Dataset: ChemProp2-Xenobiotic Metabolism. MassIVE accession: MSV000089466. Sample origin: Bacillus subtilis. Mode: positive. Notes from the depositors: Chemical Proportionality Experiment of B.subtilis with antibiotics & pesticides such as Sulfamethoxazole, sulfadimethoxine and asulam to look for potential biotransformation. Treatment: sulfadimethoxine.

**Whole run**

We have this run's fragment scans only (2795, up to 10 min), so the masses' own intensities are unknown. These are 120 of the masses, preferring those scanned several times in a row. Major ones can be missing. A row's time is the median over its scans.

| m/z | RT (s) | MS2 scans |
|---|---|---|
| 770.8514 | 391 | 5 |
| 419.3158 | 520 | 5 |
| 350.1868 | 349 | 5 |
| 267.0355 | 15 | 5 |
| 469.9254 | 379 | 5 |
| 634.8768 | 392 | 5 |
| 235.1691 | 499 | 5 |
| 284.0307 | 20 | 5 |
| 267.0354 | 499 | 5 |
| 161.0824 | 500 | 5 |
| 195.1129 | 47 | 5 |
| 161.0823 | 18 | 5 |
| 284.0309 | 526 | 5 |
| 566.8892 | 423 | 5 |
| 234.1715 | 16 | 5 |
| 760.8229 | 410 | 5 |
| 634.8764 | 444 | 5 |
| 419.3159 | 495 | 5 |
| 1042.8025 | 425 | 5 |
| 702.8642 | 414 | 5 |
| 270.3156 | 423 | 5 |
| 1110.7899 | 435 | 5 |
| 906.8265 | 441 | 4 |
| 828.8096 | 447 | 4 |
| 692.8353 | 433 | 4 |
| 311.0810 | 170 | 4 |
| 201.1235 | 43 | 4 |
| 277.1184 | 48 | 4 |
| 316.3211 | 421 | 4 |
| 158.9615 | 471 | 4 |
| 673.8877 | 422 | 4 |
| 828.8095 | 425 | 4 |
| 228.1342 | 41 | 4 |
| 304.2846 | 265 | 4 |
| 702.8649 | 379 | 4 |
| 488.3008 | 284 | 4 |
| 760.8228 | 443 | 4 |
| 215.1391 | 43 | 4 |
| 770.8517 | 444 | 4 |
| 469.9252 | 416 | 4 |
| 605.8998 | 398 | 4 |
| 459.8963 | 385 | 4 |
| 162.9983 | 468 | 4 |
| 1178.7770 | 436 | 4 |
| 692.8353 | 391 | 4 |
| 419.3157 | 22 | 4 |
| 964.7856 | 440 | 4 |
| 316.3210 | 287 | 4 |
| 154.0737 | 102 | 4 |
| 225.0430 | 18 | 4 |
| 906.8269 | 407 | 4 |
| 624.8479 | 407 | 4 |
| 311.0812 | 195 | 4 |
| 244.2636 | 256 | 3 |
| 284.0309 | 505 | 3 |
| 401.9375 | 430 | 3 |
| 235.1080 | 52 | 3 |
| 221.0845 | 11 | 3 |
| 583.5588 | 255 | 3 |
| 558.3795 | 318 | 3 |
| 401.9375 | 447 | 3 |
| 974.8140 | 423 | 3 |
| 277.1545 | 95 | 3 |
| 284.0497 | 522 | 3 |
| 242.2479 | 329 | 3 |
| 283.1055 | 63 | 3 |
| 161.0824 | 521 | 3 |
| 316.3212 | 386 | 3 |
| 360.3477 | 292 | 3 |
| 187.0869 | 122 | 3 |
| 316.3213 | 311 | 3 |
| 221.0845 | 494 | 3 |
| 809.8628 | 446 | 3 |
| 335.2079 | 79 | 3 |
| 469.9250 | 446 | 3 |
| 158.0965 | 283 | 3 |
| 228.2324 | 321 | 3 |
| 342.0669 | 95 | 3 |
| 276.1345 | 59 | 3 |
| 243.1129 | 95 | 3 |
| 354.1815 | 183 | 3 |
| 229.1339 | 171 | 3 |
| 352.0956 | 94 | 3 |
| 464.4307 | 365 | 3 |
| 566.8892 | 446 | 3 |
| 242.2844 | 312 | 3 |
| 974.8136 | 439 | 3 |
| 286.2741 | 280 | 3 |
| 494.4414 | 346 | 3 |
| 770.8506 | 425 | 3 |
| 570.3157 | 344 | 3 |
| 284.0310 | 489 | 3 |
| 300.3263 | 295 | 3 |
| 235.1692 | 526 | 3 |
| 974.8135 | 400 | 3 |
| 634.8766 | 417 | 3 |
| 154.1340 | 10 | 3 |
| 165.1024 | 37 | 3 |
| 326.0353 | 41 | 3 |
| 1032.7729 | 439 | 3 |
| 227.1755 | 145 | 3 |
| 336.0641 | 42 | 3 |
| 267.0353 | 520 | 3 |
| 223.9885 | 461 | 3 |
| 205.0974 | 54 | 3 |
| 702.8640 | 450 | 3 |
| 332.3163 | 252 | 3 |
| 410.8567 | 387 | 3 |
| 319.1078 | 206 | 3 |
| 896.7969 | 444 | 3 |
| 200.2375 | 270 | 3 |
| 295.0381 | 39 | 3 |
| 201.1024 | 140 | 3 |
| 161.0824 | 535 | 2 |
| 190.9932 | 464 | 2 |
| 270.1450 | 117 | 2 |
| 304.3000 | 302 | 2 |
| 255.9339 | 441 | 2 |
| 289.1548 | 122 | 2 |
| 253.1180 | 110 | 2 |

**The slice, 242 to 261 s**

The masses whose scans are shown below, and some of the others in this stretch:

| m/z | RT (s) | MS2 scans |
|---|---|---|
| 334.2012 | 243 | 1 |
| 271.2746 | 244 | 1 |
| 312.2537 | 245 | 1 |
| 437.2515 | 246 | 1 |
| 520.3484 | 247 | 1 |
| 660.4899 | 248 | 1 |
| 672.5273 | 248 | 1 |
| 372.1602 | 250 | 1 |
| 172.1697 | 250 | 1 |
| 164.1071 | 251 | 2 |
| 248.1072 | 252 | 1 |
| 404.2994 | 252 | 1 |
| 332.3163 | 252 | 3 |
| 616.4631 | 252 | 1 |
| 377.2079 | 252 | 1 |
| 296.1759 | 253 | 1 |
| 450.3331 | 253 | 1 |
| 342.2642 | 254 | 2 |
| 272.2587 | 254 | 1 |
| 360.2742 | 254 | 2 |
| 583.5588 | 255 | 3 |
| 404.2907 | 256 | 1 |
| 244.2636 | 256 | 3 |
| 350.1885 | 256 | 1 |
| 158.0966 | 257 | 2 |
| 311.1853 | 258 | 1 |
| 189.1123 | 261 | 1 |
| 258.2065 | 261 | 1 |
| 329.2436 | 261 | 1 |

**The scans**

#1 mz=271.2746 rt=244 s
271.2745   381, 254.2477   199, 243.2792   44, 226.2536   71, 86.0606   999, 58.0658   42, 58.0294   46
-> Ion formula C16H35N2O+; adduct and structure open. (p = 0.99).
Annotated peaks: 58.0294 = C2H4NO+; 58.0658 = C3H8N+; 86.0606 = C4H8NO+; 226.2536 = C15H32N+ (CH3NO lost); 243.2792 = C15H35N2+ (CO lost); 254.2477 = C16H32NO+ (NH3 lost); 271.2745 = precursor

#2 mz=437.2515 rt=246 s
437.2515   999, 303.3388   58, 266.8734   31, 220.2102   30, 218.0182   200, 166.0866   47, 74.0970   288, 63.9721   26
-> Tentative composition C22H38NaO7+. Another ion of the same compound would help confirm this.

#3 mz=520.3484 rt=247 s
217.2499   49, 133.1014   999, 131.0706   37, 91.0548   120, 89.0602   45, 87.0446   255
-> Tentative composition C26H50NO9+. (p = 0.68).
Annotated peaks: 87.0446 = C4H7O2+; 89.0602 = C4H9O2+; 91.0548 = C7H7+; 133.1014 = C10H13+

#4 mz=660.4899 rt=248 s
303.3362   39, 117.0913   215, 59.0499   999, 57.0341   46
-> Tentative composition C32H70NO12+. (p = 0.66).
Annotated peaks: 57.0341 = C3H5O+; 59.0499 = C3H7O+; 117.0913 = C6H13O2+
Possible structures for C32H66O12 [M+NH4]+ (probability): 0.10 CC(O)COC(C)COC(C)COC(C)COC(C)COC(C)COC(C)COC(C)COC(C)COC(C)COCCO (in silico); 0.08 CCOCC(O)COC(C)COC(C)COC(C)COC(C)COC(C)COC(C)COC(C)COC(C)COC(C)CO; 0.04 CC(CO)OCC(C)OCC(C)OCC(C)OCC(C)OCC(C)OCC(C)OCC(C)OCC(C)OCC(C)OCCO (in silico); 0.78 other

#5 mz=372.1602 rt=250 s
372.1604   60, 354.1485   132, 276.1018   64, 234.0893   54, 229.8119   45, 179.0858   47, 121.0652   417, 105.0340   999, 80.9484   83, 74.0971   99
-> Likely formula C24H21NO3 ([M+H]+, ion C24H22NO3+). (p = 0.90).
Annotated peaks: 74.0971 = C4H12N+; 105.0340 = C7H5O+; 121.0652 = C8H9O+; 179.0858 = C14H11+; 276.1018 = C18H14NO2+ (C6H8O lost); 354.1485 = C24H20NO2+ (H2O lost); 372.1604 = precursor
Possible structures for C24H21NO3 [M+H]+ (probability): 0.19 3-hydroxy-3-phenacyl-1-(2-phenylethyl)indol-2-one, O=C(CC1(O)C(=O)N(CCc2ccccc2)c2ccccc21)c1ccccc1; 0.04 3-hydroxy-1-[(4-methylphenyl)methyl]-3-phenacylindol-2-one, Cc1ccc(CN2C(=O)C(O)(CC(=O)c3ccccc3)c3ccccc32)cc1; 0.03 O=C(C(C=NCCc1ccc(O)cc1)=C(O)c1ccccc1)c1ccccc1; 0.74 other

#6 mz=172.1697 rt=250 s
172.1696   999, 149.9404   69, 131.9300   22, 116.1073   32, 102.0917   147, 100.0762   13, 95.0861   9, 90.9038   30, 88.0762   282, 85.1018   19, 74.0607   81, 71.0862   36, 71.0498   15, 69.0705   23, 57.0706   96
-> Likely formula C10H21NO ([M+H]+, ion C10H22NO+). (p = 0.99).
Annotated peaks: 57.0706 = C4H9+; 69.0705 = C5H9+; 71.0498 = C4H7O+; 71.0862 = C5H11+; 74.0607 = C3H8NO+ (C7H14 lost); 85.1018 = C6H13+ (C4H9NO lost); 88.0762 = C4H10NO+ (C6H12 lost); 100.0762 = C5H10NO+ (C5H12 lost); 102.0917 = C5H12NO+ (C5H10 lost); 116.1073 = C6H14NO+ (C4H8 lost); 172.1696 = precursor
Possible structures for C10H21NO [M+H]+ (probability): 0.49 Decanamide, CCCCCCCCCC(N)=O; 0.51 other

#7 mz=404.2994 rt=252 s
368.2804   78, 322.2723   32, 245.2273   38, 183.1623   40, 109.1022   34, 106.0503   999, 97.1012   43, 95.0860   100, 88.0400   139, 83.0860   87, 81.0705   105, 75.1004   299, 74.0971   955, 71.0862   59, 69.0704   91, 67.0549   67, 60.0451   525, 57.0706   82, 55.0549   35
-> Likely formula C21H41NO6 ([M+H]+, ion C21H42NO6+). (p = 0.87). Class: Carboxylic acids and derivatives. This scan alone may not settle the call.
Annotated peaks: 57.0706 = C4H9+; 60.0451 = C2H6NO+; 67.0549 = C5H7+; 69.0704 = C5H9+; 71.0862 = C5H11+; 74.0971 = C4H12N+; 81.0705 = C6H9+; 83.0860 = C6H11+; 88.0400 = C3H6NO2+; 95.0860 = C7H11+; 97.1012 = C7H13+; 106.0503 = C3H8NO3+; 368.2804 = C21H38NO4+ (2 H2O lost)
Possible structures for C21H41NO6 [M+H]+ (probability): 0.43 2-(9,10-dihydroxyoctadecanoylamino)-3-hydroxypropanoic acid, CCCCCCCCC(O)C(O)CCCCCCCC(=O)NC(CO)C(=O)O; 0.57 other

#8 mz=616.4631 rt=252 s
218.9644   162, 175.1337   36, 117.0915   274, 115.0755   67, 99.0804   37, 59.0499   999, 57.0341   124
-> Likely PPG (10), CC(O)COC(C)COC(C)COC(C)COC(C)COC(C)COC(C)COC(C)COC(C)COC(C)CO (C30H62O11, [M+NH4]+). (p = 0.81). Class: Organooxygen compounds.
Annotated peaks: 57.0341 = C3H5O+; 59.0499 = C3H7O+; 115.0755 = C6H11O2+; 117.0915 = C6H13O2+
Possible structures for C30H62O11 [M+NH4]+ (probability): 0.81 PPG (10), CC(O)COC(C)COC(C)COC(C)COC(C)COC(C)COC(C)COC(C)COC(C)COC(C)CO; 0.06 CC(O)COC(C)COC(C)COC(C)COC(C)COCC(C)OCC(C)OCC(C)OCC(C)OCC(C)O; 0.13 other

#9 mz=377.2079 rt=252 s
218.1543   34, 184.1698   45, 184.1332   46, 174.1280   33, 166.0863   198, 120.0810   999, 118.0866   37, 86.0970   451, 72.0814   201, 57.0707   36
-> Likely formula C20H28N2O5 ([M+H]+, ion C20H29N2O5+). (p = 0.99). Class: Carboxylic acids and derivatives.
Annotated peaks: 72.0814 = C4H10N+; 86.0970 = C5H12N+; 120.0810 = C8H10N+; 166.0863 = C9H12NO2+; 184.1332 = C10H18NO2+; 184.1698 = C11H22NO+

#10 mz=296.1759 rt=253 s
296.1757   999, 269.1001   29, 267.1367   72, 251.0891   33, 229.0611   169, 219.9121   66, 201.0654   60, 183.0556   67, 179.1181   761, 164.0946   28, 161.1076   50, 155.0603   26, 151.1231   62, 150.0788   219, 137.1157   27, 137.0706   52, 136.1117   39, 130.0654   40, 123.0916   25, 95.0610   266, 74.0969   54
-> Likely formula C18H21N3O ([M+H]+, ion C18H22N3O+). (p = 0.86).
Annotated peaks: 74.0969 = C4H12N+; 95.0610 = C5H7N2+; 130.0654 = C9H8N+; 136.1117 = C9H14N+; 137.0706 = C7H9N2O+; 150.0788 = C8H10N2O+•; 151.1231 = C9H15N2+; 161.1076 = C10H13N2+; 179.1181 = C10H15N2O+; 183.0556 = C11H7N2O+; 296.1757 = precursor
Possible structures for C18H21N3O [M+H]+ (probability): 0.13 CCC(C)c1nc(C)c(Cc2c[nH]c3ccccc23)[nH]c1=O (in silico); 0.87 other

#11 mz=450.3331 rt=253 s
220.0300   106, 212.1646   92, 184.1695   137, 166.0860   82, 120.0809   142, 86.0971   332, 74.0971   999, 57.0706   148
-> Low-mass fragments fit 120.0809 C8H10N+, 86.0971 C5H12N+. No formula scored well. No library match.

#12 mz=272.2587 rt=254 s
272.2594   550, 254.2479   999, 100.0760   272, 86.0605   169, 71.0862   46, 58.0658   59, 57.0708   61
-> Likely formula C16H33NO2 ([M+H]+, ion C16H34NO2+). (p = 0.80).
Annotated peaks: 57.0708 = C4H9+; 58.0658 = C3H8N+; 71.0862 = C5H11+; 86.0605 = C4H8NO+; 100.0760 = C5H10NO+; 254.2479 = C16H32NO+ (H2O lost); 272.2594 = precursor
Possible structures for C16H33NO2 [M+H]+ (probability): 0.11 CCCCCCCCCCCCN1CCOC(O)C1 (in silico); 0.89 other

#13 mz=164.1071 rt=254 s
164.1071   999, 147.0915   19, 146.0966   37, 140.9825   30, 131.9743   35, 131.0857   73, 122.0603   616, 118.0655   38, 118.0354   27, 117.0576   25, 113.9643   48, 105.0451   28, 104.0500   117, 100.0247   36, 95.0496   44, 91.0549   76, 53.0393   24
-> Likely formula C10H13NO ([M+H]+, ion C10H14NO+). (p = 0.99).
Annotated peaks: 91.0549 = C7H7+ (C3H7NO lost); 95.0496 = C6H7O+ (C4H7N lost); 104.0500 = C7H6N+ (C3H8O lost); 118.0655 = C8H8N+ (C2H6O lost); 122.0603 = C7H8NO+ (C3H6 lost); 146.0966 = C10H12N+ (H2O lost); 164.1071 = precursor

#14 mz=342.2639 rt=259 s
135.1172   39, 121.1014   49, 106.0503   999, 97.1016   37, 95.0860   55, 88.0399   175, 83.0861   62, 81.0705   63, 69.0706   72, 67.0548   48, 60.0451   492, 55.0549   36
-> Ion formula C19H36NO4+; adduct and structure open. (p = 1.00). Class: Carboxylic acids and derivatives.
Annotated peaks: 60.0451 = C2H6NO+; 67.0548 = C5H7+; 69.0706 = C5H9+; 81.0705 = C6H9+; 83.0861 = C6H11+; 88.0399 = C3H6NO2+; 95.0860 = C7H11+; 106.0503 = C3H8NO3+; 121.1014 = C9H13+

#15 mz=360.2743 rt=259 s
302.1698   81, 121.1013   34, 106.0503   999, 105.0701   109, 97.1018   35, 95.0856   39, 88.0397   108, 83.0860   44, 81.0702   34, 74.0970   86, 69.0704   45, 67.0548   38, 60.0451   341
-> Likely formula C19H37NO5 ([M+H]+, ion C19H38NO5+). (p = 0.98). Class: Carboxylic acids and derivatives.
Annotated peaks: 60.0451 = C2H6NO+; 69.0704 = C5H9+; 74.0970 = C4H12N+; 83.0860 = C6H11+; 88.0397 = C3H6NO2+; 105.0701 = C8H9+; 106.0503 = C3H8NO3+

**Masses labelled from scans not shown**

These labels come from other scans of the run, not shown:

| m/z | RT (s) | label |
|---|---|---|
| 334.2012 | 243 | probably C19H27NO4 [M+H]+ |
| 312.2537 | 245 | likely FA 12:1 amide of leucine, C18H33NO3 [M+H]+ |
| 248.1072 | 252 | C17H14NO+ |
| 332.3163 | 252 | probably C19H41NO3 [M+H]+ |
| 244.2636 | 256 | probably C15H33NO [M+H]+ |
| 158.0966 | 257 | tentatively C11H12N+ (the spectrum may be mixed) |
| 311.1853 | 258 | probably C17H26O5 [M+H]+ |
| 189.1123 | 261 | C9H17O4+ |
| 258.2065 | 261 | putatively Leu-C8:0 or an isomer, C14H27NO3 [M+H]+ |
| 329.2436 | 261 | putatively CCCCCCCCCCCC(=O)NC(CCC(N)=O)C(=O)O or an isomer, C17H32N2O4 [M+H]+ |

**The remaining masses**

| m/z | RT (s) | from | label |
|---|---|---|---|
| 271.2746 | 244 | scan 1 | C16H35N2O+ |
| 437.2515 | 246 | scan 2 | tentatively C22H38NaO7+ |
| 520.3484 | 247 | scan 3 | tentatively C26H50NO9+ |
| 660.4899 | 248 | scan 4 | tentatively C32H70NO12+ |
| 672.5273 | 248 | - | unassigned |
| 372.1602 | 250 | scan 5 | probably C24H21NO3 [M+H]+ |
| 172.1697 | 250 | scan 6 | probably C10H21NO [M+H]+ |
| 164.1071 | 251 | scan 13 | probably C10H13NO [M+H]+ |
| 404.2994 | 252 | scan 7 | probably C21H41NO6 [M+H]+ |
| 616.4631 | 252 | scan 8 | likely PPG (10), C30H62O11 [M+NH4]+, usually a lab contaminant |
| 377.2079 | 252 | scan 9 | probably C20H28N2O5 [M+H]+ |
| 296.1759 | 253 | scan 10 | probably C18H21N3O [M+H]+ |
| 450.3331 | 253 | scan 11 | unassigned |
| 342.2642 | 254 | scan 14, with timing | probably [M+H-H2O]+ of the molecule that gives 360.2742 (C19H37NO5) |
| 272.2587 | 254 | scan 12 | probably C16H33NO2 [M+H]+ |
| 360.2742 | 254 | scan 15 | probably C19H37NO5 [M+H]+ |
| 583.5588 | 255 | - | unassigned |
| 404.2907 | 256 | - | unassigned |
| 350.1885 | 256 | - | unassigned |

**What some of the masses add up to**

- At 254 s, 2 masses probably come from one molecule, C19H37NO5: 360.2742 [M+H]+ and 342.2642 [M+H-H2O]+.